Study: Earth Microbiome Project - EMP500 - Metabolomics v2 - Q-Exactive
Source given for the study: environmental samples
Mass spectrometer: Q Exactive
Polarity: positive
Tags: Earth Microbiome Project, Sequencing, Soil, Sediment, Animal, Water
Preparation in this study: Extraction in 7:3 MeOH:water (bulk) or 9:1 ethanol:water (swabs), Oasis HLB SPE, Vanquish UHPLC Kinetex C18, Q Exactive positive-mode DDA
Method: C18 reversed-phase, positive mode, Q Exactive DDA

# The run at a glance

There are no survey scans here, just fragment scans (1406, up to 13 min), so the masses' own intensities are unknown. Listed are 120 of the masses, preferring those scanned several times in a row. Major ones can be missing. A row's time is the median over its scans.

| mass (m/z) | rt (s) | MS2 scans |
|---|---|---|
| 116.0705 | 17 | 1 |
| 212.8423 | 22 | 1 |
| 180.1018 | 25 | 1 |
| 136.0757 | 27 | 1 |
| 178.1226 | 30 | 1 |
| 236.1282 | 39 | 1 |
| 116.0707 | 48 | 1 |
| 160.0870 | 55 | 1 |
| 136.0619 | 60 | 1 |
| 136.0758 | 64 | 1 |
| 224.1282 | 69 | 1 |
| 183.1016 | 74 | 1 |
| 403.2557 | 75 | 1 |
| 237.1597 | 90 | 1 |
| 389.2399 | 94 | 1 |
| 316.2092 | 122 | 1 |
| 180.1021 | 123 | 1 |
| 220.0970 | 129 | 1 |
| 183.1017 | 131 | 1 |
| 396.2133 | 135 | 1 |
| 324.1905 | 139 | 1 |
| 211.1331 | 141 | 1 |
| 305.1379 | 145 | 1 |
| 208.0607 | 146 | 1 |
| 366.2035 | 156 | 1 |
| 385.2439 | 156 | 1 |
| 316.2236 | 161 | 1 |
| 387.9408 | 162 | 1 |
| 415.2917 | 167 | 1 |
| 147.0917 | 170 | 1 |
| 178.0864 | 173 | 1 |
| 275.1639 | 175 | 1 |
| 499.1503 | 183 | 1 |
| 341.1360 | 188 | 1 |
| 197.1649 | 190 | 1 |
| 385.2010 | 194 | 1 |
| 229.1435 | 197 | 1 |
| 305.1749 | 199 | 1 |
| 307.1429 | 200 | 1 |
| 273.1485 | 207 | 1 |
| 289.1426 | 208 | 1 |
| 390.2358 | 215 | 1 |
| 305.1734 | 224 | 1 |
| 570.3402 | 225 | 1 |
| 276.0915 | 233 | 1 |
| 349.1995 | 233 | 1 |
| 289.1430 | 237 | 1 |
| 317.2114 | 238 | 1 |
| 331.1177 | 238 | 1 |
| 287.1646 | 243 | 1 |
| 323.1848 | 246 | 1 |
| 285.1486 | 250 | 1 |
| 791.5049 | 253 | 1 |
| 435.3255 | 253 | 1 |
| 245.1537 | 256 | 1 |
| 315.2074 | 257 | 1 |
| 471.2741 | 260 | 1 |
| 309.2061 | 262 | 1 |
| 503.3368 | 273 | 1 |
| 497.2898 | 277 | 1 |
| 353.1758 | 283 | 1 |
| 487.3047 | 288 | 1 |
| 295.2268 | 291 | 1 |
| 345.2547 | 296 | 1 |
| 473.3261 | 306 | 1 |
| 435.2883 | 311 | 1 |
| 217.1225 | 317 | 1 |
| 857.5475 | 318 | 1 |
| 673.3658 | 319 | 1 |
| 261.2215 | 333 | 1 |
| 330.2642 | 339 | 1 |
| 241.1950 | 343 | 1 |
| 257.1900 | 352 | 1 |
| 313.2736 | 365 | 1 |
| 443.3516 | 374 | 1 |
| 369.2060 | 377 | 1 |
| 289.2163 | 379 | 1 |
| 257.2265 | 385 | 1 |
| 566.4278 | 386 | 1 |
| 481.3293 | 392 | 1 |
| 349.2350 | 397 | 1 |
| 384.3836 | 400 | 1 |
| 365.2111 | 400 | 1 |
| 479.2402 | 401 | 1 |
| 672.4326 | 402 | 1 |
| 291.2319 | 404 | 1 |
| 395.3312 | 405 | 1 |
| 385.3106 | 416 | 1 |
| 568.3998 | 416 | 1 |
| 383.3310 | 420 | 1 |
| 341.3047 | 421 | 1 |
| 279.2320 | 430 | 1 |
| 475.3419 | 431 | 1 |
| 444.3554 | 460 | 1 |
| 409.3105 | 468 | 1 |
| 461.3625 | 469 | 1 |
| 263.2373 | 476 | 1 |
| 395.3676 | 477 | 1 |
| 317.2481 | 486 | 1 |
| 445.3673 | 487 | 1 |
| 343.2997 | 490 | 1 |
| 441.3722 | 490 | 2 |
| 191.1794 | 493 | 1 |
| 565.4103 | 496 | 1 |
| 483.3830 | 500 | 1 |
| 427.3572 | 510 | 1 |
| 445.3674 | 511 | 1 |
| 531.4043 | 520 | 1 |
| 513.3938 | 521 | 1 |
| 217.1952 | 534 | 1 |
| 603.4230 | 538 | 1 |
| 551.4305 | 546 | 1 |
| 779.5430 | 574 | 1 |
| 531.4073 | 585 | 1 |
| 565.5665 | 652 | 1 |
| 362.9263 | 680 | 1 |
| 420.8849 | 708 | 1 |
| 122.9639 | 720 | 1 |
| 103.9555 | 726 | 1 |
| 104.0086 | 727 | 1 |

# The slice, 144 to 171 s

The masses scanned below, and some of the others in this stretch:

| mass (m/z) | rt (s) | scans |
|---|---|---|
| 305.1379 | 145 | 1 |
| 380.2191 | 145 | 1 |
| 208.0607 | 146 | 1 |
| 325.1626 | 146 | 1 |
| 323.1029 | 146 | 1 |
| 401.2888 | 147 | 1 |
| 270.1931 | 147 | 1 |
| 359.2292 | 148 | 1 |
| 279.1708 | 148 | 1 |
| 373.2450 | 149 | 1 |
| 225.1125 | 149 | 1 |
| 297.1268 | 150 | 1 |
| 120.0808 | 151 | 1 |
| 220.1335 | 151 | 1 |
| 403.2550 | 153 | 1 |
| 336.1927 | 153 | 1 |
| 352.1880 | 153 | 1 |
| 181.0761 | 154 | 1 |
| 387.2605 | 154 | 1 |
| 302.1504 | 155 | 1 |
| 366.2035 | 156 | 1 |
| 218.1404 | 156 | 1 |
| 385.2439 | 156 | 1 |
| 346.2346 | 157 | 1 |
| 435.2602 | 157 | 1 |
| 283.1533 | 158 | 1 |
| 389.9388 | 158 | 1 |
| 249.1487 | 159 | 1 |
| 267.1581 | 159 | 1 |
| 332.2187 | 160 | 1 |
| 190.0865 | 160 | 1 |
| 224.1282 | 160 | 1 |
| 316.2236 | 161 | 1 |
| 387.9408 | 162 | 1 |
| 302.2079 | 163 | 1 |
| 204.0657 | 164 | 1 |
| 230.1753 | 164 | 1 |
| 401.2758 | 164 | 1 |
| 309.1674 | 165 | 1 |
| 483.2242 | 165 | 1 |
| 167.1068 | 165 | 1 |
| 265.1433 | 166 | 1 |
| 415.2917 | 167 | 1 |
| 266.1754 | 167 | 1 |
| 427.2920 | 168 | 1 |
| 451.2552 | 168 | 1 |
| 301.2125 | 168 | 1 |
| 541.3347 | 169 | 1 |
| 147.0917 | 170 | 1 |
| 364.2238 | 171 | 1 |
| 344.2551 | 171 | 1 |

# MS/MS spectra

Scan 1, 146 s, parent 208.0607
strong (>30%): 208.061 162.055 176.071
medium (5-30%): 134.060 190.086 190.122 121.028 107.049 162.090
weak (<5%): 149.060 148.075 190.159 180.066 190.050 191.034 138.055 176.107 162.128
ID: Ion C10H10NO4+, likely [M+H]+ of C10H9NO4; structure open. Estimated probability 0.75.
Peak assignments: 107.049 = C7H7O+; 121.028 = C7H5O2+ (loss of C3H5NO2); 134.060 = C8H8NO+ (loss of C2H2O3); 149.060 = C9H9O2+ (loss of CHNO2); 162.055 = C9H8NO2+ (loss of CH2O2); 180.066 = C9H10NO3+ (loss of CO); 190.050 = C10H8NO3+ (loss of H2O); 191.034 = C10H7O4+ (loss of NH3); 208.061 = C10H10NO4+ (precursor)

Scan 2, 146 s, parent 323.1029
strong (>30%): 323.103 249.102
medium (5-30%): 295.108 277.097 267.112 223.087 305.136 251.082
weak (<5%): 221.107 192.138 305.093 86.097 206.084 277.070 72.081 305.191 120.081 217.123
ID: Composition C18H15N2O4+; not identified further. Estimated probability 0.95.
Peak assignments: 221.107 = C15H13N2+; 223.087 = C14H11N2O+; 249.102 = C16H13N2O+ (loss of C2H2O3); 251.082 = C15H11N2O2+ (loss of C3H4O2); 267.112 = C16H15N2O2+ (loss of C2O2); 277.097 = C17H13N2O2+ (loss of CH2O2); 295.108 = C17H15N2O3+ (loss of CO); 323.103 = C18H15N2O4+ (precursor)

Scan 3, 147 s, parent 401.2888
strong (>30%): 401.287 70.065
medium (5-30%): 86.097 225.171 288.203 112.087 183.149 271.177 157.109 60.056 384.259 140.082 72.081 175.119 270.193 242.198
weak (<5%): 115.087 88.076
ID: Ion C18H37N6O4+, likely [M+H]+ of C18H36N6O4; structure open. Estimated probability 0.97.
Structure candidates for C18H36N6O4 [M+H]+, most likely first: Arg-Ile-Ile, CCC(C)C(NC(=O)C(NC(=O)C(N)CCCN=C(N)N)C(C)CC)C(=O)O, p=8%; Arg-Ile-Leu, CCC(C)C(NC(=O)C(N)CCCN=C(N)N)C(=O)NC(CC(C)C)C(=O)O, p=4%; Arg-Leu-Ile, CCC(C)C(NC(=O)C(CC(C)C)NC(=O)C(N)CCCN=C(N)N)C(=O)O, p=4%; not listed, p=84%
Peak assignments: 70.065 = C4H8N+; 72.081 = C4H10N+; 86.097 = C5H12N+; 88.076 = C4H10NO+; 112.087 = C5H10N3+; 115.087 = C5H11N2O+; 140.082 = C6H10N3O+; 157.109 = C6H13N4O+; 175.119 = C6H15N4O2+; 183.149 = C10H19N2O+; 225.171 = C11H21N4O+; 242.198 = C11H24N5O+; 270.193 = C12H24N5O2+; 271.177 = C12H23N4O3+; 288.203 = C12H26N5O3+; 401.287 = C18H37N6O4+ (precursor)

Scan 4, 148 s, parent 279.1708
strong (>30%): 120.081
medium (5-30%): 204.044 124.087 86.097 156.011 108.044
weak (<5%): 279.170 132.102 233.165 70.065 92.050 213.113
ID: Ion C15H23N2O3+, likely [M+H]+ of C15H22N2O3; structure open. Estimated probability 0.99. Class: Carboxylic acids and derivatives.
Structure candidates for C15H22N2O3 [M+H]+, most likely first: H-Phe-Leu-OH, CC(C)CC(NC(=O)C(N)Cc1ccccc1)C(=O)O, p=6%; Phenylalanylisoleucine, CCC(C)C(NC(=O)C(N)Cc1ccccc1)C(=O)O, p=4%; not listed, p=90%
Peak assignments: 86.097 = C5H12N+; 108.044 = C6H6NO+; 120.081 = C8H10N+; 279.170 = C15H23N2O3+ (precursor)

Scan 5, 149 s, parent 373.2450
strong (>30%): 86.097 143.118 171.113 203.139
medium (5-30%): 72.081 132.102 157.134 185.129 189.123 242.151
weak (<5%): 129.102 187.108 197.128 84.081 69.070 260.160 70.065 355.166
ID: Ion C17H33N4O5+, likely [M+H]+ of C17H32N4O5; structure open. Estimated probability 0.97.
Peak assignments: 72.081 = C4H10N+; 86.097 = C5H12N+; 129.102 = C6H13N2O+; 132.102 = C6H14NO2+; 143.118 = C7H15N2O+; 157.134 = C8H17N2O+; 171.113 = C8H15N2O2+; 185.129 = C9H17N2O2+; 189.123 = C8H17N2O3+; 203.139 = C9H19N2O3+; 242.151 = C11H20N3O3+

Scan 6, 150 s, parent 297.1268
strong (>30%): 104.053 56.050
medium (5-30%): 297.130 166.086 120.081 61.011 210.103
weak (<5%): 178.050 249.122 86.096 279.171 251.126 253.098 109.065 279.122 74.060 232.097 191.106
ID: Formula C14H20N2O3S, ion [M+H]+. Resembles H-Met-Phe-OH (CSCCC(N)C(=O)NC(Cc1ccccc1)C(=O)O) but not peak for peak; possibly an isomer.
Peak assignments: 56.050 = C3H6N+; 61.011 = C2H5S+; 74.060 = C3H8NO+; 86.096 = C5H12N+; 104.053 = C4H10NS+; 120.081 = C8H10N+; 166.086 = C9H12NO2+; 232.097 = C13H14NO3+; 297.130 = C14H21N2O3S+ (precursor)

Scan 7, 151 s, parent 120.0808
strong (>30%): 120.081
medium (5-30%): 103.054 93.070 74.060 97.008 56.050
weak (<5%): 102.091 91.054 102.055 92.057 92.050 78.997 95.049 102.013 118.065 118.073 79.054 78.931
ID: Composition C8H10N+; not identified further. Possibly formed in the source. Estimated probability 1.00.
Peak assignments: 56.050 = C3H6N+ (loss of C5H4); 91.054 = C7H7+ (loss of CH3N); 92.050 = C6H6N+ (loss of C2H4); 93.070 = C7H9+ (loss of HCN); 103.054 = C8H7+ (loss of NH3); 120.081 = C8H10N+ (precursor)

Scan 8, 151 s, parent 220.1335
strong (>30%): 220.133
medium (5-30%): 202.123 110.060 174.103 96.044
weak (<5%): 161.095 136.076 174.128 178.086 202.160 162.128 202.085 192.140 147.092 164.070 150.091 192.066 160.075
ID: Composition C13H18NO2+; not identified further. Estimated probability 0.97.
Peak assignments: 96.044 = C5H6NO+; 110.060 = C6H8NO+; 136.076 = C8H10NO+ (loss of C5H8O); 150.091 = C9H12NO+ (loss of C4H6O); 160.075 = C10H10NO+ (loss of C3H8O); 161.095 = C11H13O+ (loss of C2H5NO); 162.128 = C11H16N+ (loss of C2H2O2); 164.070 = C9H10NO2+ (loss of C4H8); 174.128 = C12H16N+ (loss of CH2O2); 178.086 = C10H12NO2+ (loss of C3H6); 202.123 = C13H16NO+ (loss of H2O); 220.133 = C13H18NO2+ (precursor)

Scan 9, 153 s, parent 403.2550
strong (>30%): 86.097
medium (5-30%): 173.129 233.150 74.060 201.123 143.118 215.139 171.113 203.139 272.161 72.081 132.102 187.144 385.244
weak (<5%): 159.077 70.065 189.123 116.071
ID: Ion C18H35N4O6+, likely [M+H]+ of C18H34N4O6; structure open. Estimated probability 0.96. Class: Polypeptides.
Peak assignments: 70.065 = C4H8N+; 72.081 = C4H10N+; 74.060 = C3H8NO+; 86.097 = C5H12N+; 132.102 = C6H14NO2+; 143.118 = C7H15N2O+; 159.077 = C6H11N2O3+; 171.113 = C8H15N2O2+; 187.144 = C9H19N2O2+; 201.123 = C9H17N2O3+; 203.139 = C9H19N2O3+; 215.139 = C10H19N2O3+; 233.150 = C10H21N2O4+; 272.161 = C12H22N3O4+; 385.244 = C18H33N4O5+ (loss of H2O)

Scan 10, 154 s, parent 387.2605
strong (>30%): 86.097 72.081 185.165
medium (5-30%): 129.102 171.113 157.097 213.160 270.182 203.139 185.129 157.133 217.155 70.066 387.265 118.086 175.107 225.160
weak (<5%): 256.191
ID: Ion C18H35N4O5+, likely [M+H]+ of C18H34N4O5; structure open. Estimated probability 0.98. Class: Polypeptides.
Peak assignments: 70.066 = C4H8N+; 72.081 = C4H10N+; 86.097 = C5H12N+; 118.086 = C5H12NO2+; 129.102 = C6H13N2O+; 157.097 = C7H13N2O2+; 157.133 = C8H17N2O+; 171.113 = C8H15N2O2+; 175.107 = C7H15N2O3+; 185.129 = C9H17N2O2+; 185.165 = C10H21N2O+; 203.139 = C9H19N2O3+; 213.160 = C11H21N2O2+; 217.155 = C10H21N2O3+; 225.160 = C12H21N2O2+; 270.182 = C13H24N3O3+

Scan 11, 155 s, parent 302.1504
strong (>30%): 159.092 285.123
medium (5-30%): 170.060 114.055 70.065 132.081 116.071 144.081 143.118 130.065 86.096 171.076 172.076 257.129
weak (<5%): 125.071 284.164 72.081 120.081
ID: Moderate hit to trp-pro, NC(Cc1c[nH]c2ccccc12)C(=O)N1CCCC1C(=O)O; C16H19N3O3 as [M+H]+. The formula is firmer than the structure.
Peak assignments: 132.081 = C9H10N+; 144.081 = C10H10N+; 159.092 = C10H11N2+; 170.060 = C11H8NO+; 257.129 = C15H17N2O2+ (loss of CH3NO); 285.123 = C16H17N2O3+ (loss of NH3)

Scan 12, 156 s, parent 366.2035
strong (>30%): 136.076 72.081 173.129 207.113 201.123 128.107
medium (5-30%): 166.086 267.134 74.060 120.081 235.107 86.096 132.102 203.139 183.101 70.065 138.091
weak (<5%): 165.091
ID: Ion C18H28N3O5+, likely [M+H]+ of C18H27N3O5; structure open. Estimated probability 0.98. Class: Polypeptides.
Structure candidates for C18H27N3O5 [M+H]+, most likely first: Val-Thr-Phe, CC(C)C(N)C(=O)NC(C(=O)NC(Cc1ccccc1)C(=O)O)C(C)O, p=48%; Thr-Val-Phe, CC(C)C(NC(=O)C(N)C(C)O)C(=O)NC(Cc1ccccc1)C(=O)O, p=4%; not listed, p=48%
Peak assignments: 70.065 = C4H8N+; 72.081 = C4H10N+; 74.060 = C3H8NO+; 86.096 = C5H12N+; 120.081 = C8H10N+; 128.107 = C7H14NO+; 132.102 = C6H14NO2+; 136.076 = C8H10NO+; 138.091 = C8H12NO+; 165.091 = C10H13O2+; 166.086 = C9H12NO2+; 183.101 = C10H15O3+; 201.123 = C9H17N2O3+; 203.139 = C9H19N2O3+; 207.113 = C11H15N2O2+; 235.107 = C12H15N2O3+; 267.134 = C13H19N2O4+ (loss of C5H9NO)

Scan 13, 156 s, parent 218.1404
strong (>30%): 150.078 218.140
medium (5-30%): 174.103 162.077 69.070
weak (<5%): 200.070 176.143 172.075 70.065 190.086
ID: Ion C11H16N5+, likely [M+H]+ of C11H15N5; structure open. Estimated probability 0.96.
Structure candidates for C11H15N5 [M+H]+, most likely first: 7-methyl-N-(3-methylbut-2-enyl)purin-6-amine, CC(C)=CCNc1ncnc2ncn(C)c12, p=26%; 9-methyl-N-(3-methylbut-2-enyl)purin-6-amine, CC(C)=CCNc1ncnc2c1ncn2C, p=23%; not listed, p=51%
Peak assignments: 69.070 = C5H9+; 150.078 = C6H8N5+ (loss of C5H8); 162.077 = C7H8N5+ (loss of C4H8); 174.103 = C10H12N3+ (loss of CH4N2); 218.140 = C11H16N5+ (precursor)

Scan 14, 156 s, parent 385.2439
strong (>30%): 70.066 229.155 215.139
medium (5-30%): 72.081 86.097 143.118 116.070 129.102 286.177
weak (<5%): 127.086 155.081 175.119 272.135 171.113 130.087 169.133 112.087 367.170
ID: Elutes with scan 9, and the two masses fit one molecule, C18H34N4O6, as [M+H]+ there and [M+H-H2O]+ here. The ion is then C18H33N4O5+.
Structure candidates for C18H32N4O5 [M+H]+, most likely first: CC(C)CC(NC(=O)C1CCCN1C(=O)CNC(=O)C(N)C(C)C)C(=O)O (in silico), p=4%; CCC(C)C(NC(=O)C1CCCN1C(=O)CNC(=O)C(N)C(C)C)C(=O)O (in silico), p=4%; CCC(C)C(NC(=O)C1CCCN1C(=O)C(NC(=O)CN)C(C)C)C(=O)O (in silico), p=3%; not listed, p=89%
Peak assignments: 70.066 = C4H8N+; 72.081 = C4H10N+; 86.097 = C5H12N+; 116.070 = C5H10NO2+; 127.086 = C6H11N2O+; 129.102 = C6H13N2O+; 143.118 = C7H15N2O+; 155.081 = C7H11N2O2+; 175.119 = C6H15N4O2+; 215.139 = C10H19N2O3+; 229.155 = C11H21N2O3+; 286.177 = C13H24N3O4+ (loss of C5H9NO)

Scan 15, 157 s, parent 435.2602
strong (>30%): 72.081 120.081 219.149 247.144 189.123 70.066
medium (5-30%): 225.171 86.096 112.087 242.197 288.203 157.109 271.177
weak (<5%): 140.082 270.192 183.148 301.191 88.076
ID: Ion C22H35N4O5+, likely [M+H]+ of C22H34N4O5; structure open. Estimated probability 0.98. Class: Polypeptides.
Peak assignments: 70.066 = C4H8N+; 72.081 = C4H10N+; 86.096 = C5H12N+; 112.087 = C5H10N3+; 120.081 = C8H10N+; 140.082 = C6H10N3O+; 157.109 = C6H13N4O+; 183.148 = C10H19N2O+; 189.123 = C8H17N2O3+; 219.149 = C13H19N2O+; 225.171 = C11H21N4O+; 247.144 = C14H19N2O2+; 271.177 = C12H23N4O3+

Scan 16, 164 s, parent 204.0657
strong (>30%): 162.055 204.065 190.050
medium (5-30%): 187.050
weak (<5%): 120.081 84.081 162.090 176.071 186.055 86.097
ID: Ion C11H10NO3+, likely [M+H]+ of C11H9NO3; structure open. Estimated probability 0.95. Class: Quinolines and derivatives.
Peak assignments: 162.055 = C9H8NO2+ (loss of C2H2O); 190.050 = C10H8NO3+ (loss of CH2); 204.065 = C11H10NO3+ (precursor)

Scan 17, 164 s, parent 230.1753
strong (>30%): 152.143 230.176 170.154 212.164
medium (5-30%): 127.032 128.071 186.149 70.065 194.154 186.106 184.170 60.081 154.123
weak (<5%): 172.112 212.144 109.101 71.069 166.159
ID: Ion C12H24NO3+, likely [M+H]+ of C12H23NO3; structure open. Estimated probability 0.92.
Peak assignments: 60.081 = C3H10N+; 70.065 = C4H8N+; 128.071 = C6H10NO2+; 152.143 = C10H18N+ (loss of C2H6O3); 154.123 = C9H16NO+ (loss of C3H8O2); 170.154 = C10H20NO+ (loss of C2H4O2); 184.170 = C11H22NO+ (loss of CH2O2); 186.149 = C10H20NO2+ (loss of C2H4O); 194.154 = C12H20NO+ (loss of 2 H2O); 212.164 = C12H22NO2+ (loss of H2O); 230.176 = C12H24NO3+ (precursor)

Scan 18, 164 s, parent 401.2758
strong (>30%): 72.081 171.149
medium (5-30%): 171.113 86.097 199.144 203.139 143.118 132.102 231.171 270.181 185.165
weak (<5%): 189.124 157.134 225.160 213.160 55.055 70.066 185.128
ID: Ion C19H37N4O5+, likely [M+H]+ of C19H36N4O5; structure open. Estimated probability 0.92. Class: Polypeptides. A better scan would help confirm this.
Peak assignments: 72.081 = C4H10N+; 86.097 = C5H12N+; 132.102 = C6H14NO2+; 143.118 = C7H15N2O+; 171.113 = C8H15N2O2+; 171.149 = C9H19N2O+; 185.165 = C10H21N2O+; 199.144 = C10H19N2O2+; 203.139 = C9H19N2O3+; 231.171 = C11H23N2O3+; 270.181 = C13H24N3O3+

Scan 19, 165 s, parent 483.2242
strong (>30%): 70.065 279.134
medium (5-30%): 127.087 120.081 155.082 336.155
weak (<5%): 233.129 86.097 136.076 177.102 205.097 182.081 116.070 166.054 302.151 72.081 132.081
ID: Ion formula probably C25H31N4O6+. Another ion of the same compound would help confirm this. Estimated probability 0.80.
Peak assignments: 70.065 = C4H8N+; 120.081 = C8H10N+; 127.087 = C6H11N2O+; 155.082 = C7H11N2O2+; 233.129 = C13H17N2O2+; 279.134 = C14H19N2O4+; 336.155 = C16H22N3O5+

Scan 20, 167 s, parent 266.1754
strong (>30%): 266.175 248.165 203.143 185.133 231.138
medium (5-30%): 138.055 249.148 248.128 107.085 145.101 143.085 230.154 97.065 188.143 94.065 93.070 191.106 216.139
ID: Composition C15H24NO3+; not identified further. Estimated probability 0.99.
Peak assignments: 93.070 = C7H9+; 94.065 = C6H8N+; 97.065 = C6H9O+; 107.085 = C8H11+; 138.055 = C7H8NO2+; 143.085 = C11H11+; 185.133 = C14H17+; 188.143 = C13H18N+ (loss of C2H6O3); 191.106 = C12H15O2+ (loss of C3H9NO); 203.143 = C14H19O+ (loss of CH5NO2); 216.139 = C14H18NO+; 230.154 = C15H20NO+ (loss of 2 H2O); 231.138 = C15H19O2+ (loss of H2O + NH3); 248.165 = C15H22NO2+ (loss of H2O); 249.148 = C15H21O3+ (loss of NH3); 266.175 = C15H24NO3+ (precursor)

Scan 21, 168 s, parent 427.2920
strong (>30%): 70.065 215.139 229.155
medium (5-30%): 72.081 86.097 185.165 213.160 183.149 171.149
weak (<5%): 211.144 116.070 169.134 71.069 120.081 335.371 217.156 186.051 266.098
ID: Ion C21H39N4O5+, likely [M+H]+ of C21H38N4O5; structure open. Estimated probability 0.98.
Structure candidates for C21H38N4O5 [M+H]+, most likely first: CC(C)CC(NC(=O)C(N)C(C)C)C(=O)N1CCCC1C(=O)NC(C(=O)O)C(C)C, p=15%; CCC(C)C(NC(=O)C(N)C(C)C)C(=O)N1CCCC1C(=O)NC(C(=O)O)C(C)C (in silico), p=7%; not listed, p=78%
Peak assignments: 70.065 = C4H8N+; 72.081 = C4H10N+; 86.097 = C5H12N+; 171.149 = C9H19N2O+; 183.149 = C10H19N2O+; 185.165 = C10H21N2O+; 211.144 = C11H19N2O2+; 213.160 = C11H21N2O2+; 215.139 = C10H19N2O3+; 229.155 = C11H21N2O3+

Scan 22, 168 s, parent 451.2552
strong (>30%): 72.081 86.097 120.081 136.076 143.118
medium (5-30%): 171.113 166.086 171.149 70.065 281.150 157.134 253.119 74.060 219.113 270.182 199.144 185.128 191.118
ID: [M+H]+ of C22H34N4O6; a weak lead is Aspergillide G, CC(N)C(=O)NC(C(=O)NC(C(=O)NC(Cc1ccc(O)cc1)C(=O)O)C(C)C)C(C)C or something close to it. Estimated probability 0.51. Class: Polypeptides.
Peak assignments: 70.065 = C4H8N+; 72.081 = C4H10N+; 74.060 = C3H8NO+; 86.097 = C5H12N+; 120.081 = C8H10N+; 136.076 = C8H10NO+; 143.118 = C7H15N2O+; 157.134 = C8H17N2O+; 166.086 = C9H12NO2+; 171.113 = C8H15N2O2+; 171.149 = C9H19N2O+; 185.128 = C9H17N2O2+; 191.118 = C11H15N2O+; 199.144 = C10H19N2O2+; 219.113 = C12H15N2O2+; 253.119 = C12H17N2O4+; 270.182 = C13H24N3O3+; 281.150 = C14H21N2O4+

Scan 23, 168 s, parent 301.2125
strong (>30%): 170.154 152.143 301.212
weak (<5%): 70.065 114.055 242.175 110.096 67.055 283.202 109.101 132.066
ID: Composition C15H29N2O4+; not identified further. Estimated probability 0.99.
Peak assignments: 70.065 = C4H8N+; 152.143 = C10H18N+; 170.154 = C10H20NO+; 301.212 = C15H29N2O4+ (precursor)

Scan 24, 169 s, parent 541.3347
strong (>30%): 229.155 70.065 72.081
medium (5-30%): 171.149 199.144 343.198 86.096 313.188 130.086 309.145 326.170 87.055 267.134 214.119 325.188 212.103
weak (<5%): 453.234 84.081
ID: Ion C25H45N6O7+, likely [M+H]+ of C25H44N6O7; structure open. Estimated probability 0.97.
Peak assignments: 70.065 = C4H8N+; 72.081 = C4H10N+; 84.081 = C5H10N+; 86.096 = C5H12N+; 87.055 = C3H7N2O+; 130.086 = C6H12NO2+; 171.149 = C9H19N2O+; 199.144 = C10H19N2O2+; 212.103 = C9H14N3O3+; 214.119 = C9H16N3O3+; 229.155 = C11H21N2O3+; 267.134 = C13H19N2O4+; 309.145 = C15H21N2O5+; 313.188 = C14H25N4O4+; 325.188 = C15H25N4O4+; 343.198 = C15H27N4O5+; 453.234 = C21H33N4O7+ (loss of C4H12N2)

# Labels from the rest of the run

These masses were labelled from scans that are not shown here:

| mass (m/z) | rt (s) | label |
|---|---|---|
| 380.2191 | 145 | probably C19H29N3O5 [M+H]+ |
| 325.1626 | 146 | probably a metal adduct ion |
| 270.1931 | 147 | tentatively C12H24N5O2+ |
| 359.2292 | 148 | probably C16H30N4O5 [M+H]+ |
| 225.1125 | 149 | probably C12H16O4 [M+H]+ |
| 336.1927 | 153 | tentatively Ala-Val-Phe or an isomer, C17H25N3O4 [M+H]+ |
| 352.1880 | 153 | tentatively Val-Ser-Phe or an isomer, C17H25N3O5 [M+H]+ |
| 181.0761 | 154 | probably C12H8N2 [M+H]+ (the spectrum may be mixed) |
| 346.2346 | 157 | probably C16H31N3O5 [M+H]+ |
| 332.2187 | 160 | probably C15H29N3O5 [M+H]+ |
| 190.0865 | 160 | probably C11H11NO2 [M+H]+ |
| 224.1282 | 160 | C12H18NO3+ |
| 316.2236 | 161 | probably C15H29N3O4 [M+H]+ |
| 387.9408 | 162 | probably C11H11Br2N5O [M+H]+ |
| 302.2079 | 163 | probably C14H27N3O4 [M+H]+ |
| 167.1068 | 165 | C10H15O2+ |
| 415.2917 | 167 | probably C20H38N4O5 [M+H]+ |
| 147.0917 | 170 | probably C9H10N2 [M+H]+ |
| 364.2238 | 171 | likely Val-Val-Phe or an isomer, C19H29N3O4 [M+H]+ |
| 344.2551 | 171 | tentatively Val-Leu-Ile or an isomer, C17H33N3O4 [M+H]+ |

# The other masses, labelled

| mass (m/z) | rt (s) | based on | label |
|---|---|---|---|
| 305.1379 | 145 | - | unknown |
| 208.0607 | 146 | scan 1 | probably C10H9NO4 [M+H]+ |
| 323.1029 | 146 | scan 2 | C18H15N2O4+ |
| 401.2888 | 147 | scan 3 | probably C18H36N6O4 [M+H]+ |
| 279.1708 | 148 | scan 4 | probably C15H22N2O3 [M+H]+ |
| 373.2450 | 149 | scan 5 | probably C17H32N4O5 [M+H]+ |
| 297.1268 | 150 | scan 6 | tentatively H-Met-Phe-OH or an isomer, C14H20N2O3S [M+H]+ |
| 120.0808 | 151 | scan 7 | C8H10N+ |
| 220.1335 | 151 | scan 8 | C13H18NO2+ |
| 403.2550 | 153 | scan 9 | probably C18H34N4O6 [M+H]+ |
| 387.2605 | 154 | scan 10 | probably C18H34N4O5 [M+H]+ |
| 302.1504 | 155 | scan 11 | tentatively trp-pro or an isomer, C16H19N3O3 [M+H]+ |
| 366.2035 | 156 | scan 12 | probably C18H27N3O5 [M+H]+ |
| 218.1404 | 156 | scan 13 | probably C11H15N5 [M+H]+ |
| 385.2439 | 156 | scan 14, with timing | probably [M+H-H2O]+ of the molecule that gives 403.2550 (C18H34N4O6) |
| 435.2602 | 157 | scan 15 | probably C22H34N4O5 [M+H]+ |
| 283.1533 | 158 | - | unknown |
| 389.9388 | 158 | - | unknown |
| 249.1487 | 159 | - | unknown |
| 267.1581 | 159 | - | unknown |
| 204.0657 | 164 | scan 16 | probably C11H9NO3 [M+H]+ |
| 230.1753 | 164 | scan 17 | probably C12H23NO3 [M+H]+ |
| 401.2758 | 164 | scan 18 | probably C19H36N4O5 [M+H]+ |
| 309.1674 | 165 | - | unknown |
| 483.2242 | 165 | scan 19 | tentatively C25H31N4O6+ |
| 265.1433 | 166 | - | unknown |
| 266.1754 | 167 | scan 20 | C15H24NO3+ |
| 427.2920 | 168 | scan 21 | probably C21H38N4O5 [M+H]+ |
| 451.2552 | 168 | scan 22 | tentatively Aspergillide G or an isomer, C22H34N4O6 [M+H]+ |
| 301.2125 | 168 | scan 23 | C15H29N2O4+ |
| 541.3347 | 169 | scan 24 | probably C25H44N6O7 [M+H]+ |

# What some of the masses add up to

- At 153 s, 2 masses probably come from one molecule, C18H34N4O6: 403.2550 [M+H]+ and 385.2439 [M+H-H2O]+.